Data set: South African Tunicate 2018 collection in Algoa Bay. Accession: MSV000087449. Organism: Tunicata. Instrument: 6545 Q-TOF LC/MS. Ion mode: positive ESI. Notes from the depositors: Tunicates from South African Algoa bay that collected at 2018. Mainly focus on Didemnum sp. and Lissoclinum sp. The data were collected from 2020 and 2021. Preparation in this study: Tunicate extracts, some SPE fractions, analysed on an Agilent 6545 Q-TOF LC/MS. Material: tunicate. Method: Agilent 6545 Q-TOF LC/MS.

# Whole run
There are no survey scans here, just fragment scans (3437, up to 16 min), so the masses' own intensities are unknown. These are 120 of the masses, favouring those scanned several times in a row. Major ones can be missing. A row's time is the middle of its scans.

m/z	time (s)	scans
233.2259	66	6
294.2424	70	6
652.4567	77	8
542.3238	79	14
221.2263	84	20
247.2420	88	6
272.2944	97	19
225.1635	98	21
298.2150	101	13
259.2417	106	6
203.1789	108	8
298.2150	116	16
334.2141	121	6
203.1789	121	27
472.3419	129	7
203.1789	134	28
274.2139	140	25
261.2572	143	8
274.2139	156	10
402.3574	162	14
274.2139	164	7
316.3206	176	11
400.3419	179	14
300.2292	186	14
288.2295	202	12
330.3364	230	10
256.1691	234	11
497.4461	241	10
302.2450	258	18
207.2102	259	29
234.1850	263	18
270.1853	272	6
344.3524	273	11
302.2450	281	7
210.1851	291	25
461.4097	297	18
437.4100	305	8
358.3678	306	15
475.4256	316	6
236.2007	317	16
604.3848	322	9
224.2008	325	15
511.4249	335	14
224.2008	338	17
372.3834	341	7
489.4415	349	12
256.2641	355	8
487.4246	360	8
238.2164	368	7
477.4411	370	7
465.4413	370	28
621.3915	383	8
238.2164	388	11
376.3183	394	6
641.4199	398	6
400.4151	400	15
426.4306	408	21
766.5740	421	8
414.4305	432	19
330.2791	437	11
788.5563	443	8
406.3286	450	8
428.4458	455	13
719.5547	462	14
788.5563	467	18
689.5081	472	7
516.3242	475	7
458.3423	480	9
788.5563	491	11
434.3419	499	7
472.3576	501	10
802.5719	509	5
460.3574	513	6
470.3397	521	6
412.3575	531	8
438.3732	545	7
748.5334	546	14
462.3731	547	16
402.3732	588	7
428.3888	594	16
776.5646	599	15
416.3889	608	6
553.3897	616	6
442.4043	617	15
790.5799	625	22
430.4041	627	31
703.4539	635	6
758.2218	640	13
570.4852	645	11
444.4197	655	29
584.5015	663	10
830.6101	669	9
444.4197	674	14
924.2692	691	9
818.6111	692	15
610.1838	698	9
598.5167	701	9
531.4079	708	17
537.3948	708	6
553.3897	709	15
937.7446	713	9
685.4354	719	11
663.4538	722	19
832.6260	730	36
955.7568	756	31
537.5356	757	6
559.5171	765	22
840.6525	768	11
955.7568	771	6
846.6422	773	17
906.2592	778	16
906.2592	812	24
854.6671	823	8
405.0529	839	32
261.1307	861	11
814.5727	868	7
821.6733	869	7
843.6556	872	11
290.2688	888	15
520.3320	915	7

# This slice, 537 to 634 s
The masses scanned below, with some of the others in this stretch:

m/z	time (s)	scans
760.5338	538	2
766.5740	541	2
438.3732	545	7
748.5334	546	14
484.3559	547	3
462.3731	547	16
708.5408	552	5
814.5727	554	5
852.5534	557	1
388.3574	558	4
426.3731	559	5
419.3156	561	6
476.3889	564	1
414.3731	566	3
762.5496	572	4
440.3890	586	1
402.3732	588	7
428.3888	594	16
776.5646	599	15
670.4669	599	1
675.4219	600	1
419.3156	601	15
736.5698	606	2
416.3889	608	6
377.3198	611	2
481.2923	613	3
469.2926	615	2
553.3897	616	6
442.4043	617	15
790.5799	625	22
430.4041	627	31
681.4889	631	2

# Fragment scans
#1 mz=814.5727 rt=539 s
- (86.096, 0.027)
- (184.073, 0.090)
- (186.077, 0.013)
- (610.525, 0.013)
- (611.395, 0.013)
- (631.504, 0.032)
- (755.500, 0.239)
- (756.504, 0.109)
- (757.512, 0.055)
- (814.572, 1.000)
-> Probably PC O-38:6, C46H82NO7P, as [M+Na]+.
Peak assignments:
  814.572 precursor
  757.512 C43H75NaO7P+ (loss of C3H7N)
  755.500 C43H73NaO7P+ (loss of C3H9N)
  86.096 C5H12N+

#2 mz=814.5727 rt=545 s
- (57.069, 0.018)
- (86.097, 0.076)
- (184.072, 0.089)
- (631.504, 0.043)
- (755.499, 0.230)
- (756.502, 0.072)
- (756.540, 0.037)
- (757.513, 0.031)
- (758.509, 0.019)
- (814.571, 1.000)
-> Probably PC O-38:6, C46H82NO7P, as [M+Na]+.
Peak assignments:
  814.571 precursor
  758.509 C42H74NNaO7P+ (loss of C4H8)
  757.513 C43H75NaO7P+ (loss of C3H7N)
  756.540 C44H78NaO6P+•
  755.499 C43H73NaO7P+ (loss of C3H9N)
  86.097 C5H12N+
  57.069 C4H9+

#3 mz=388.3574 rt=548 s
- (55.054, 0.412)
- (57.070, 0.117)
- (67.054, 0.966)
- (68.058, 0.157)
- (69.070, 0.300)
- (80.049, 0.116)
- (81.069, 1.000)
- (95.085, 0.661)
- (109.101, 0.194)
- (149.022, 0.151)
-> Tentative composition C26H46NO+.
Peak assignments:
  109.101 C8H13+
  95.085 C7H11+
  81.069 C6H9+
  80.049 C5H6N+
  69.070 C5H9+
  67.054 C5H7+
  57.070 C4H9+
  55.054 C4H7+

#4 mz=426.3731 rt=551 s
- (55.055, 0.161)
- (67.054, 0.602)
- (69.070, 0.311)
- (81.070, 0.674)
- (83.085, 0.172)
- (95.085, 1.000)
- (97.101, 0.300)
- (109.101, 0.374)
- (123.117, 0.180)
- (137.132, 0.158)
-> Tentative composition C29H48NO+.
Peak assignments:
  137.132 C10H17+
  123.117 C9H15+
  109.101 C8H13+
  97.101 C7H13+
  95.085 C7H11+
  83.085 C6H11+
  81.070 C6H9+
  69.070 C5H9+
  67.054 C5H7+
  55.055 C4H7+

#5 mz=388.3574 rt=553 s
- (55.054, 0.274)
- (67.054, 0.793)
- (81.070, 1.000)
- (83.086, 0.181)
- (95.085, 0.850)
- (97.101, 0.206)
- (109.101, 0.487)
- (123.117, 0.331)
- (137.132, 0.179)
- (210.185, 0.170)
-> Tentative composition C26H46NO+.
Peak assignments:
  210.185 C13H24NO+ (loss of C13H22)
  137.132 C10H17+
  123.117 C9H15+
  109.101 C8H13+
  97.101 C7H13+
  95.085 C7H11+
  83.086 C6H11+
  81.070 C6H9+
  67.054 C5H7+
  55.054 C4H7+

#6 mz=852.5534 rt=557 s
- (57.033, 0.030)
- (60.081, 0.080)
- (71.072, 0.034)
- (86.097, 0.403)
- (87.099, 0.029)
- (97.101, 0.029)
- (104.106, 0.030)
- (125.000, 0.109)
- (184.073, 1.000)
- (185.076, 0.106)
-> Level 3: PC 42:11 | C50H78NO8P | [M+H]+. Sum composition; the individual chains are not resolved.
Peak assignments:
  184.073 C5H15NO4P+
  125.000 C2H6O4P+
  86.097 C5H12N+
  60.081 C3H10N+

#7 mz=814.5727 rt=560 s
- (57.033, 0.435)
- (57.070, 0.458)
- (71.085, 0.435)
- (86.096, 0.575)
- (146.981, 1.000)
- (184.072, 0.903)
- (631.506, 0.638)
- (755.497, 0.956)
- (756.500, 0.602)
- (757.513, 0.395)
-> Composition C46H82NNaO7P+; not identified further. Likely class: Glycerophospholipids.
Peak assignments:
  757.513 C43H75NaO7P+ (loss of C3H7N)
  755.497 C43H73NaO7P+ (loss of C3H9N)
  146.981 C2H5NaO4P+
  86.096 C5H12N+
  71.085 C5H11+
  57.070 C4H9+
  57.033 C3H5O+

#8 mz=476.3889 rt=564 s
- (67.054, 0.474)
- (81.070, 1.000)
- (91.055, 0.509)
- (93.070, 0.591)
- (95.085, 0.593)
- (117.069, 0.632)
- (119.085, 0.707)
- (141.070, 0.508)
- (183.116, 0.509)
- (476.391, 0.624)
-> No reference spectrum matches. Tentative formulas, best first: C33H50NO+, score 0.69. The first would be C33H49NO as [M+H]+. Under C33H50NO+: fragments: 183.116 C14H15+, 141.070 C11H9+, 119.085 C9H11+, 117.069 C9H9+, 95.085 C7H11+, 93.070 C7H9+, 91.055 C7H7+, 81.070 C6H9+, 67.054 C5H7+.

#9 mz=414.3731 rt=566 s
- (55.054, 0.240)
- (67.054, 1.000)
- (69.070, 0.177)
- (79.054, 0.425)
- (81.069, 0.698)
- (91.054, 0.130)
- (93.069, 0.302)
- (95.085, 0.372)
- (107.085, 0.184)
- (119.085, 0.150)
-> Tentative composition C28H48NO+.
Peak assignments:
  119.085 C9H11+
  107.085 C8H11+
  95.085 C7H11+
  93.069 C7H9+
  91.054 C7H7+
  81.069 C6H9+
  79.054 C6H7+
  69.070 C5H9+
  67.054 C5H7+
  55.054 C4H7+

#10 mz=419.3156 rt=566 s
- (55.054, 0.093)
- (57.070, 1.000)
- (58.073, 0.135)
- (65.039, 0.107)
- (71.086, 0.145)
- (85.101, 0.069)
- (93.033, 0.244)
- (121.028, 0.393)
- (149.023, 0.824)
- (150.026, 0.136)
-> [M+H]+, C26H42O4, CC(C)CCCCCCOC(=O)c1ccccc1C(=O)OCCCCCCC(C)C, Diisononyl phthalate [level 2] Regioisomers cannot be ruled out by MS2.
Peak assignments:
  149.023 C8H5O3+
  121.028 C7H5O2+
  93.033 C6H5O+
  85.101 C6H13+
  71.086 C5H11+
  65.039 C5H5+
  57.070 C4H9+

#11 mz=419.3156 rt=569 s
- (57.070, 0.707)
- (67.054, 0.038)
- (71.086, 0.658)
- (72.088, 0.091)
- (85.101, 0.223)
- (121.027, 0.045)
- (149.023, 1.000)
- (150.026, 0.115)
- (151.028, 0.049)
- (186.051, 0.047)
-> C26H42O4, seen as [M+H]+. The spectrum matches Diisononyl phthalate, CC(C)CCCCCCOC(=O)c1ccccc1C(=O)OCCCCCCC(C)C (MSI level 2). Isomers are not excluded.
Peak assignments:
  149.023 C8H5O3+
  85.101 C6H13+
  71.086 C5H11+
  57.070 C4H9+

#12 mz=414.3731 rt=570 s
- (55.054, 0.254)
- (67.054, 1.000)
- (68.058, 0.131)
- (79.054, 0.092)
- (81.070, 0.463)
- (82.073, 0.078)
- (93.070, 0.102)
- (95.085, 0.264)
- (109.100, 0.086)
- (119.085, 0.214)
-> Tentative composition C28H48NO+.
Peak assignments:
  119.085 C9H11+
  95.085 C7H11+
  93.070 C7H9+
  81.070 C6H9+
  79.054 C6H7+
  67.054 C5H7+
  55.054 C4H7+

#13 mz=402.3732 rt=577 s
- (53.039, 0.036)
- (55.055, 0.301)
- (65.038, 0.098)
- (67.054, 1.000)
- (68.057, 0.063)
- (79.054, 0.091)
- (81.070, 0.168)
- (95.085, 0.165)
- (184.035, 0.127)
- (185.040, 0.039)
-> Tentative composition C27H48NO+.
Peak assignments:
  95.085 C7H11+
  81.070 C6H9+
  79.054 C6H7+
  67.054 C5H7+
  65.038 C5H5+
  55.055 C4H7+

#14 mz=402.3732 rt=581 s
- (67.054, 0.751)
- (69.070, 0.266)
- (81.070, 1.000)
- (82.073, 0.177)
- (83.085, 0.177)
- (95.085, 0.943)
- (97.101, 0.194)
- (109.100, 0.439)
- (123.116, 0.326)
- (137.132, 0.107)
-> Composition C27H48NO+; not identified further.
Peak assignments:
  137.132 C10H17+
  123.116 C9H15+
  109.100 C8H13+
  97.101 C7H13+
  95.085 C7H11+
  83.085 C6H11+
  81.070 C6H9+
  69.070 C5H9+
  67.054 C5H7+

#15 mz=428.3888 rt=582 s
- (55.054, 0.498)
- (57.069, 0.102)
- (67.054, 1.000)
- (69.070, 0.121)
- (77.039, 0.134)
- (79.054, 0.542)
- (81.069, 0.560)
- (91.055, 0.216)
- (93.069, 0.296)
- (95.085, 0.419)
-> Tentative composition C29H50NO+.
Peak assignments:
  95.085 C7H11+
  93.069 C7H9+
  91.055 C7H7+
  81.069 C6H9+
  79.054 C6H7+
  77.039 C6H5+
  69.070 C5H9+
  67.054 C5H7+
  57.069 C4H9+
  55.054 C4H7+

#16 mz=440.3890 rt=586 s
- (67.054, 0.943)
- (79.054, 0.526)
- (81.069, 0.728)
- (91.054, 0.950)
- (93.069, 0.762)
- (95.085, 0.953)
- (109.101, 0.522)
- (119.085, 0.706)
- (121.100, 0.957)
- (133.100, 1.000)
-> Tentative composition C30H50NO+.
Peak assignments:
  133.100 C10H13+
  121.100 C9H13+
  119.085 C9H11+
  109.101 C8H13+
  95.085 C7H11+
  93.069 C7H9+
  91.054 C7H7+
  81.069 C6H9+
  79.054 C6H7+
  67.054 C5H7+

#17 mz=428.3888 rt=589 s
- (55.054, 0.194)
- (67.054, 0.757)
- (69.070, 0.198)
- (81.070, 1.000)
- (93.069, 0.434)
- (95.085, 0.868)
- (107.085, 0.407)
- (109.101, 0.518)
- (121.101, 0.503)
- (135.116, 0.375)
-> Tentative composition C29H50NO+. A better scan would help confirm this.
Peak assignments:
  135.116 C10H15+
  121.101 C9H13+
  109.101 C8H13+
  107.085 C8H11+
  95.085 C7H11+
  93.069 C7H9+
  81.070 C6H9+
  69.070 C5H9+
  67.054 C5H7+
  55.054 C4H7+

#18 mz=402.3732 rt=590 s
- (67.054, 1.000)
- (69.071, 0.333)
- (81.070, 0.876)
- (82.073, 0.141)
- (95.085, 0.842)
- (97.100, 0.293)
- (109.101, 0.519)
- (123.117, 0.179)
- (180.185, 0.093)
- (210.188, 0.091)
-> Composition C27H48NO+; not identified further.
Peak assignments:
  123.117 C9H15+
  109.101 C8H13+
  97.100 C7H13+
  95.085 C7H11+
  81.070 C6H9+
  69.071 C5H9+
  67.054 C5H7+

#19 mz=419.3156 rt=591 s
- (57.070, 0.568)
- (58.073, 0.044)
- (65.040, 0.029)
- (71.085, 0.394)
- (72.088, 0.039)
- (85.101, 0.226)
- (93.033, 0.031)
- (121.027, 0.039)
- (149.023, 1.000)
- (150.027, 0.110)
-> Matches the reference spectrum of Diisononyl phthalate. Formula C26H42O4, ion [M+H]+, structure CC(C)CCCCCCOC(=O)c1ccccc1C(=O)OCCCCCCC(C)C. The isomer Maxacalcitol (C=C1C(=CC=C2CCCC3(C)C2CCC3C(C)OCCC(C)(C)O)CC(O)CC1O) fits about as well.
Peak assignments:
  149.023 C8H5O3+
  121.027 C7H5O2+
  85.101 C6H13+
  71.085 C5H11+
  57.070 C4H9+

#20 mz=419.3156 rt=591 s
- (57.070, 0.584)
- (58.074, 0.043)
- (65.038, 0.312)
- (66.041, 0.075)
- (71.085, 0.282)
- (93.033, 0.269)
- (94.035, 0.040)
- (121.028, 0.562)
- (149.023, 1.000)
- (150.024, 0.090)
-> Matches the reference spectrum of Diisononyl phthalate. Formula C26H42O4, ion [M+H]+, structure C(CCCCOC(=O)c1ccccc1C(=O)OCCCCCCC(C)C)CC(C)C. Isomers are not excluded.
Peak assignments:
  149.023 C8H5O3+
  121.028 C7H5O2+
  93.033 C6H5O+
  71.085 C5H11+
  65.038 C5H5+
  57.070 C4H9+

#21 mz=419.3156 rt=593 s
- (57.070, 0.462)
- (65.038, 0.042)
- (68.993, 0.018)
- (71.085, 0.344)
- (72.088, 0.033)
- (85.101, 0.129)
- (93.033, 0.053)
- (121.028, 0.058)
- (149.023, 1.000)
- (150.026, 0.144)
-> C26H42O4, seen as [M+H]+. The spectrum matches Diisononyl phthalate, CC(C)CCCCCCOC(=O)c1ccccc1C(=O)OCCCCCCC(C)C (MSI level 2). Isomers are not excluded.
Peak assignments:
  149.023 C8H5O3+
  121.028 C7H5O2+
  93.033 C6H5O+
  85.101 C6H13+
  71.085 C5H11+
  57.070 C4H9+

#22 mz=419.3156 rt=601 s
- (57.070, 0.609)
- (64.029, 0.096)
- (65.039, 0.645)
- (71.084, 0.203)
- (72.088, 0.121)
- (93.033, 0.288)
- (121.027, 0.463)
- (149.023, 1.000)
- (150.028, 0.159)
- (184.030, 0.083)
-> Diisononyl phthalate, C26H42O4, [M+H]+, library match (level 2). SMILES O=C(OCCCCCCC(C)C)c1ccccc1C(=O)OCCCCCCC(C)C Regioisomers cannot be ruled out by MS2.
Peak assignments:
  149.023 C8H5O3+
  93.033 C6H5O+
  65.039 C5H5+
  57.070 C4H9+

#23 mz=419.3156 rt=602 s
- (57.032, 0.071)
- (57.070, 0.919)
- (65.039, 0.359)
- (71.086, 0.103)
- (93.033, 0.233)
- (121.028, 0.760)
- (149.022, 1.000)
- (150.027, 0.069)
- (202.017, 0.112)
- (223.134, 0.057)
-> Putatively Diisononyl phthalate (C26H42O4, [M+H]+): CC(C)CCCCCCOC(=O)c1ccccc1C(=O)OCCCCCCC(C)C No standard was run, so an isomer is possible.
Peak assignments:
  121.028 C7H5O2+
  93.033 C6H5O+
  71.086 C5H11+
  65.039 C5H5+
  57.070 C4H9+

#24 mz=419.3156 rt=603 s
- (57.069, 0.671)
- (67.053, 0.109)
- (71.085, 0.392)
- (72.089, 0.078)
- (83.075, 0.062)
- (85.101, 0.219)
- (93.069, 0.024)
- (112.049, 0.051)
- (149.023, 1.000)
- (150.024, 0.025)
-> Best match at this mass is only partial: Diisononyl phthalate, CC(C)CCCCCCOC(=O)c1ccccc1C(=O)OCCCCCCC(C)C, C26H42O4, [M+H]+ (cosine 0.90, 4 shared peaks). Tentative formulas, best first: C26H43O4+, score 0.86. The first would be C26H42O4 as [M+H]+. Under C26H43O4+: assigned product ions: 149.023 C8H5O3+, 85.101 C6H13+, 71.085 C5H11+, 67.053 C5H7+, 57.069 C4H9+.

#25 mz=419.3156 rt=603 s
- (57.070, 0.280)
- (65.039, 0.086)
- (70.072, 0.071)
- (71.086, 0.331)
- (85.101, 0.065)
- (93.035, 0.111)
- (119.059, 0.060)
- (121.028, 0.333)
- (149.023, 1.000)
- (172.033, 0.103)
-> Diisononyl phthalate, C26H42O4, [M+H]+, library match (level 2). SMILES CC(C)CCCCCCOC(=O)c1ccccc1C(=O)OCCCCCCC(C)C Regioisomers cannot be ruled out by MS2.
Peak assignments:
  149.023 C8H5O3+
  121.028 C7H5O2+
  71.086 C5H11+
  65.039 C5H5+
  57.070 C4H9+

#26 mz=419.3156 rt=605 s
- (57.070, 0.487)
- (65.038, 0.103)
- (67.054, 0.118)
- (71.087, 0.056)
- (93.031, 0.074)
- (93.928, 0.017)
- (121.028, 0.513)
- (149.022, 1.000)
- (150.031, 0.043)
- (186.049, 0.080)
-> C26H42O4, seen as [M+H]+. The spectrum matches Diisononyl phthalate, C(CCCC(C)C)CCOC(=O)c1ccccc1C(=O)OCCCCCCC(C)C (MSI level 2). Isomers are not excluded.
Peak assignments:
  121.028 C7H5O2+
  65.038 C5H5+
  57.070 C4H9+

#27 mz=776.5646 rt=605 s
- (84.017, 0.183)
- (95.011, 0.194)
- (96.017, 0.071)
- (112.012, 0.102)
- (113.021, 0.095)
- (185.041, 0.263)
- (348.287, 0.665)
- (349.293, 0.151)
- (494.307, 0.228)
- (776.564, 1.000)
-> Probably HexCer 37:3;O3, C43H79NO9, as [M+Na]+.
Peak assignments:
  776.564 precursor
  494.307 C25H45NNaO7+
  348.287 C20H39NNaO2+
  185.041 C6H10NaO5+
  113.021 C3H6NaO3+
  95.011 C3H4NaO2+

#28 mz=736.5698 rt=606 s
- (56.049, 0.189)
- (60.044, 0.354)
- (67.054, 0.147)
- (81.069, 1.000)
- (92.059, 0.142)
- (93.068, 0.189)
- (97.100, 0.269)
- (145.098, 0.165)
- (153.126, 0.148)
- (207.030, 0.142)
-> Probably HexCer 37:3;O3, C43H79NO9, as [M+H-H2O]+. A better scan would help confirm this.
Peak assignments:
  153.126 C10H17O+
  97.100 C7H13+
  81.069 C6H9+
  67.054 C5H7+
  60.044 C2H6NO+
  56.049 C3H6N+

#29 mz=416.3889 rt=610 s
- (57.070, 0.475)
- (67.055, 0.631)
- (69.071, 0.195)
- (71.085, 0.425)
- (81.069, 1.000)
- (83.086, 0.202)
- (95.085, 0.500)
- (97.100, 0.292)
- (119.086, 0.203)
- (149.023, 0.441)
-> Tentative composition C28H50NO+.
Peak assignments:
  119.086 C9H11+
  97.100 C7H13+
  95.085 C7H11+
  83.086 C6H11+
  81.069 C6H9+
  71.085 C5H11+
  67.055 C5H7+
  57.070 C4H9+

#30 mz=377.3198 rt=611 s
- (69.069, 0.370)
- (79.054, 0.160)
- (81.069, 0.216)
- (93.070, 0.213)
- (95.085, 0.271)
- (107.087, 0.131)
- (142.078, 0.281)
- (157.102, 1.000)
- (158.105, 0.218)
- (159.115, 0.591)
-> Composition C28H41+; not identified further.
Peak assignments:
  157.102 C12H13+
  142.078 C11H10+•
  95.085 C7H11+
  93.070 C7H9+
  81.069 C6H9+
  79.054 C6H7+

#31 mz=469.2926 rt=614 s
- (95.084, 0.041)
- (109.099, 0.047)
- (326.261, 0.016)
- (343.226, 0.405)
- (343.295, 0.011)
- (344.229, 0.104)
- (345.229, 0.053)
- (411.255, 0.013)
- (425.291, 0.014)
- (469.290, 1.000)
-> Tentative composition C27H42NaO5+.
Peak assignments:
  469.290 precursor
  343.226 C22H31O3+ (loss of C5H11NaO2)

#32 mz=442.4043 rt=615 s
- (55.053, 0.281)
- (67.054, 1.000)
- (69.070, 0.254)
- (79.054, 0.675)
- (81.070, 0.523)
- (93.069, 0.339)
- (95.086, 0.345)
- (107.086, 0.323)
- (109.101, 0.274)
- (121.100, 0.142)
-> Tentative composition C30H52NO+.
Peak assignments:
  121.100 C9H13+
  109.101 C8H13+
  107.086 C8H11+
  95.086 C7H11+
  93.069 C7H9+
  81.070 C6H9+
  79.054 C6H7+
  69.070 C5H9+
  67.054 C5H7+
  55.053 C4H7+

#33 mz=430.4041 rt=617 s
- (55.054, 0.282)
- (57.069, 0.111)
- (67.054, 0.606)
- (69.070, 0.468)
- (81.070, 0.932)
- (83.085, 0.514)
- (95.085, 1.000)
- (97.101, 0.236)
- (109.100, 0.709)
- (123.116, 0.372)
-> Tentative composition C29H52NO+.
Peak assignments:
  123.116 C9H15+
  97.101 C7H13+
  95.085 C7H11+
  83.085 C6H11+
  81.070 C6H9+
  69.070 C5H9+
  67.054 C5H7+
  55.054 C4H7+

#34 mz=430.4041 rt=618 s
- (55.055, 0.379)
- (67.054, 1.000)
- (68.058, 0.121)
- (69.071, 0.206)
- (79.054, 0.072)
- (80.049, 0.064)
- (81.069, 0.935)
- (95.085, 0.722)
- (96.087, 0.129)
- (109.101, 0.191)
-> Tentative composition C29H52NO+.
Peak assignments:
  109.101 C8H13+
  95.085 C7H11+
  81.069 C6H9+
  80.049 C5H6N+
  79.054 C6H7+
  69.071 C5H9+
  67.054 C5H7+
  55.055 C4H7+

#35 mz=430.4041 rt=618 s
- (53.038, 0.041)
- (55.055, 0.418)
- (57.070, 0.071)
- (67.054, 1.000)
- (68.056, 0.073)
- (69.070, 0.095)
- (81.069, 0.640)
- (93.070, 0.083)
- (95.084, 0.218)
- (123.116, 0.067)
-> Tentative composition C29H52NO+.
Peak assignments:
  123.116 C9H15+
  93.070 C7H9+
  81.069 C6H9+
  69.070 C5H9+
  67.054 C5H7+
  57.070 C4H9+
  55.055 C4H7+
  53.038 C4H5+

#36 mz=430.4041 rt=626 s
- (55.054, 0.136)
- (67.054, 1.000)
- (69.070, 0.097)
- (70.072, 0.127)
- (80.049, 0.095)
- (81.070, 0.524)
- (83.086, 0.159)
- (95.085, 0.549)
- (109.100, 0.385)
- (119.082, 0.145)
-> Tentative composition C29H52NO+.
Peak assignments:
  109.100 C8H13+
  95.085 C7H11+
  83.086 C6H11+
  81.070 C6H9+
  80.049 C5H6N+
  69.070 C5H9+
  67.054 C5H7+
  55.054 C4H7+

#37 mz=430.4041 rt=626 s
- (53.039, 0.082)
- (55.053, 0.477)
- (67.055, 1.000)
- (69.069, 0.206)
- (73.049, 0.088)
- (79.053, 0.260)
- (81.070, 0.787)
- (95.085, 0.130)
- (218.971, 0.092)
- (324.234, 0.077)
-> Tentative composition C29H52NO+.
Peak assignments:
  95.085 C7H11+
  81.070 C6H9+
  69.069 C5H9+
  67.055 C5H7+
  55.053 C4H7+
  53.039 C4H5+

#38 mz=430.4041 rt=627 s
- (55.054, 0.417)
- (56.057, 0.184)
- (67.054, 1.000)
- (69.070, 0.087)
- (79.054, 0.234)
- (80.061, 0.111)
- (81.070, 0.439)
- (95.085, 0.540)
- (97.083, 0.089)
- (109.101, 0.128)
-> Tentative composition C29H52NO+.
Peak assignments:
  109.101 C8H13+
  95.085 C7H11+
  81.070 C6H9+
  79.054 C6H7+
  69.070 C5H9+
  67.054 C5H7+
  55.054 C4H7+

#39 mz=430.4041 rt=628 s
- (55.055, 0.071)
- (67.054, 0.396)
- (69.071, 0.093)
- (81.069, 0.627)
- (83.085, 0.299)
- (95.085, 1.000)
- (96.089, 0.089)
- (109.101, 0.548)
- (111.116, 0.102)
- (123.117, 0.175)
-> Tentative composition C29H52NO+.
Peak assignments:
  123.117 C9H15+
  111.116 C8H15+
  109.101 C8H13+
  95.085 C7H11+
  83.085 C6H11+
  81.069 C6H9+
  69.071 C5H9+
  67.054 C5H7+

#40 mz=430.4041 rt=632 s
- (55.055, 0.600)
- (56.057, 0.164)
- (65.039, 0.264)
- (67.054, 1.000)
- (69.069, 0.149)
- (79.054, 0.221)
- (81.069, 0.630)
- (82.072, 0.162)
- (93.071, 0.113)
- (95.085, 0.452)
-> Tentative composition C29H52NO+.
Peak assignments:
  95.085 C7H11+
  81.069 C6H9+
  79.054 C6H7+
  67.054 C5H7+
  65.039 C5H5+
  55.055 C4H7+

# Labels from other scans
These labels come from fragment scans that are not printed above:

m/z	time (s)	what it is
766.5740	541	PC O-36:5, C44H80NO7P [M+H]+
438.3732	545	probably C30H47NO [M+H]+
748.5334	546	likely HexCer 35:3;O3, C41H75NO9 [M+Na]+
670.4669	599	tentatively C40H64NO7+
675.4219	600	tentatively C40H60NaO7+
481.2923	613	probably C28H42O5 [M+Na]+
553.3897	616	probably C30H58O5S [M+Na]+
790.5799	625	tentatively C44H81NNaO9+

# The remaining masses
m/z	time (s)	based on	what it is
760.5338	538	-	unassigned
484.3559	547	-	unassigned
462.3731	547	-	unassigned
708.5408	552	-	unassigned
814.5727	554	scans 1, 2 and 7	likely PC O-38:6, C46H82NO7P [M+Na]+
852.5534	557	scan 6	PC 42:11, C50H78NO8P [M+H]+
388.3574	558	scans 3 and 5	tentatively C26H46NO+
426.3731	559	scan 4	tentatively C29H48NO+
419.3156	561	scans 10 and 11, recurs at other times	putatively Diisononyl phthalate or an isomer, C26H42O4 [M+H]+, usually a lab contaminant (perhaps background, or a peak's tail)
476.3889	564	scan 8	unassigned
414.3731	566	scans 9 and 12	tentatively C28H48NO+
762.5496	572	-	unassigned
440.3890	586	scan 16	tentatively C30H50NO+
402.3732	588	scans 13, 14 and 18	tentatively C27H48NO+
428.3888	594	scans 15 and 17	tentatively C29H50NO+
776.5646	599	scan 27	likely HexCer 37:3;O3, C43H79NO9 [M+Na]+
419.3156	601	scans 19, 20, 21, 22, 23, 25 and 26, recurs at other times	putatively Diisononyl phthalate or an isomer, C26H42O4 [M+H]+, usually a lab contaminant (perhaps background, or a peak's tail)
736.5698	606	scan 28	likely HexCer 37:3;O3, C43H79NO9 [M+H-H2O]+
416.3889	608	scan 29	tentatively C28H50NO+
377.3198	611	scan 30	C28H41+
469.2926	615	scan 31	tentatively C27H42NaO5+
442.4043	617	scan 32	tentatively C30H52NO+
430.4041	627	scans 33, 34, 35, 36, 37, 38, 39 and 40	tentatively C29H52NO+
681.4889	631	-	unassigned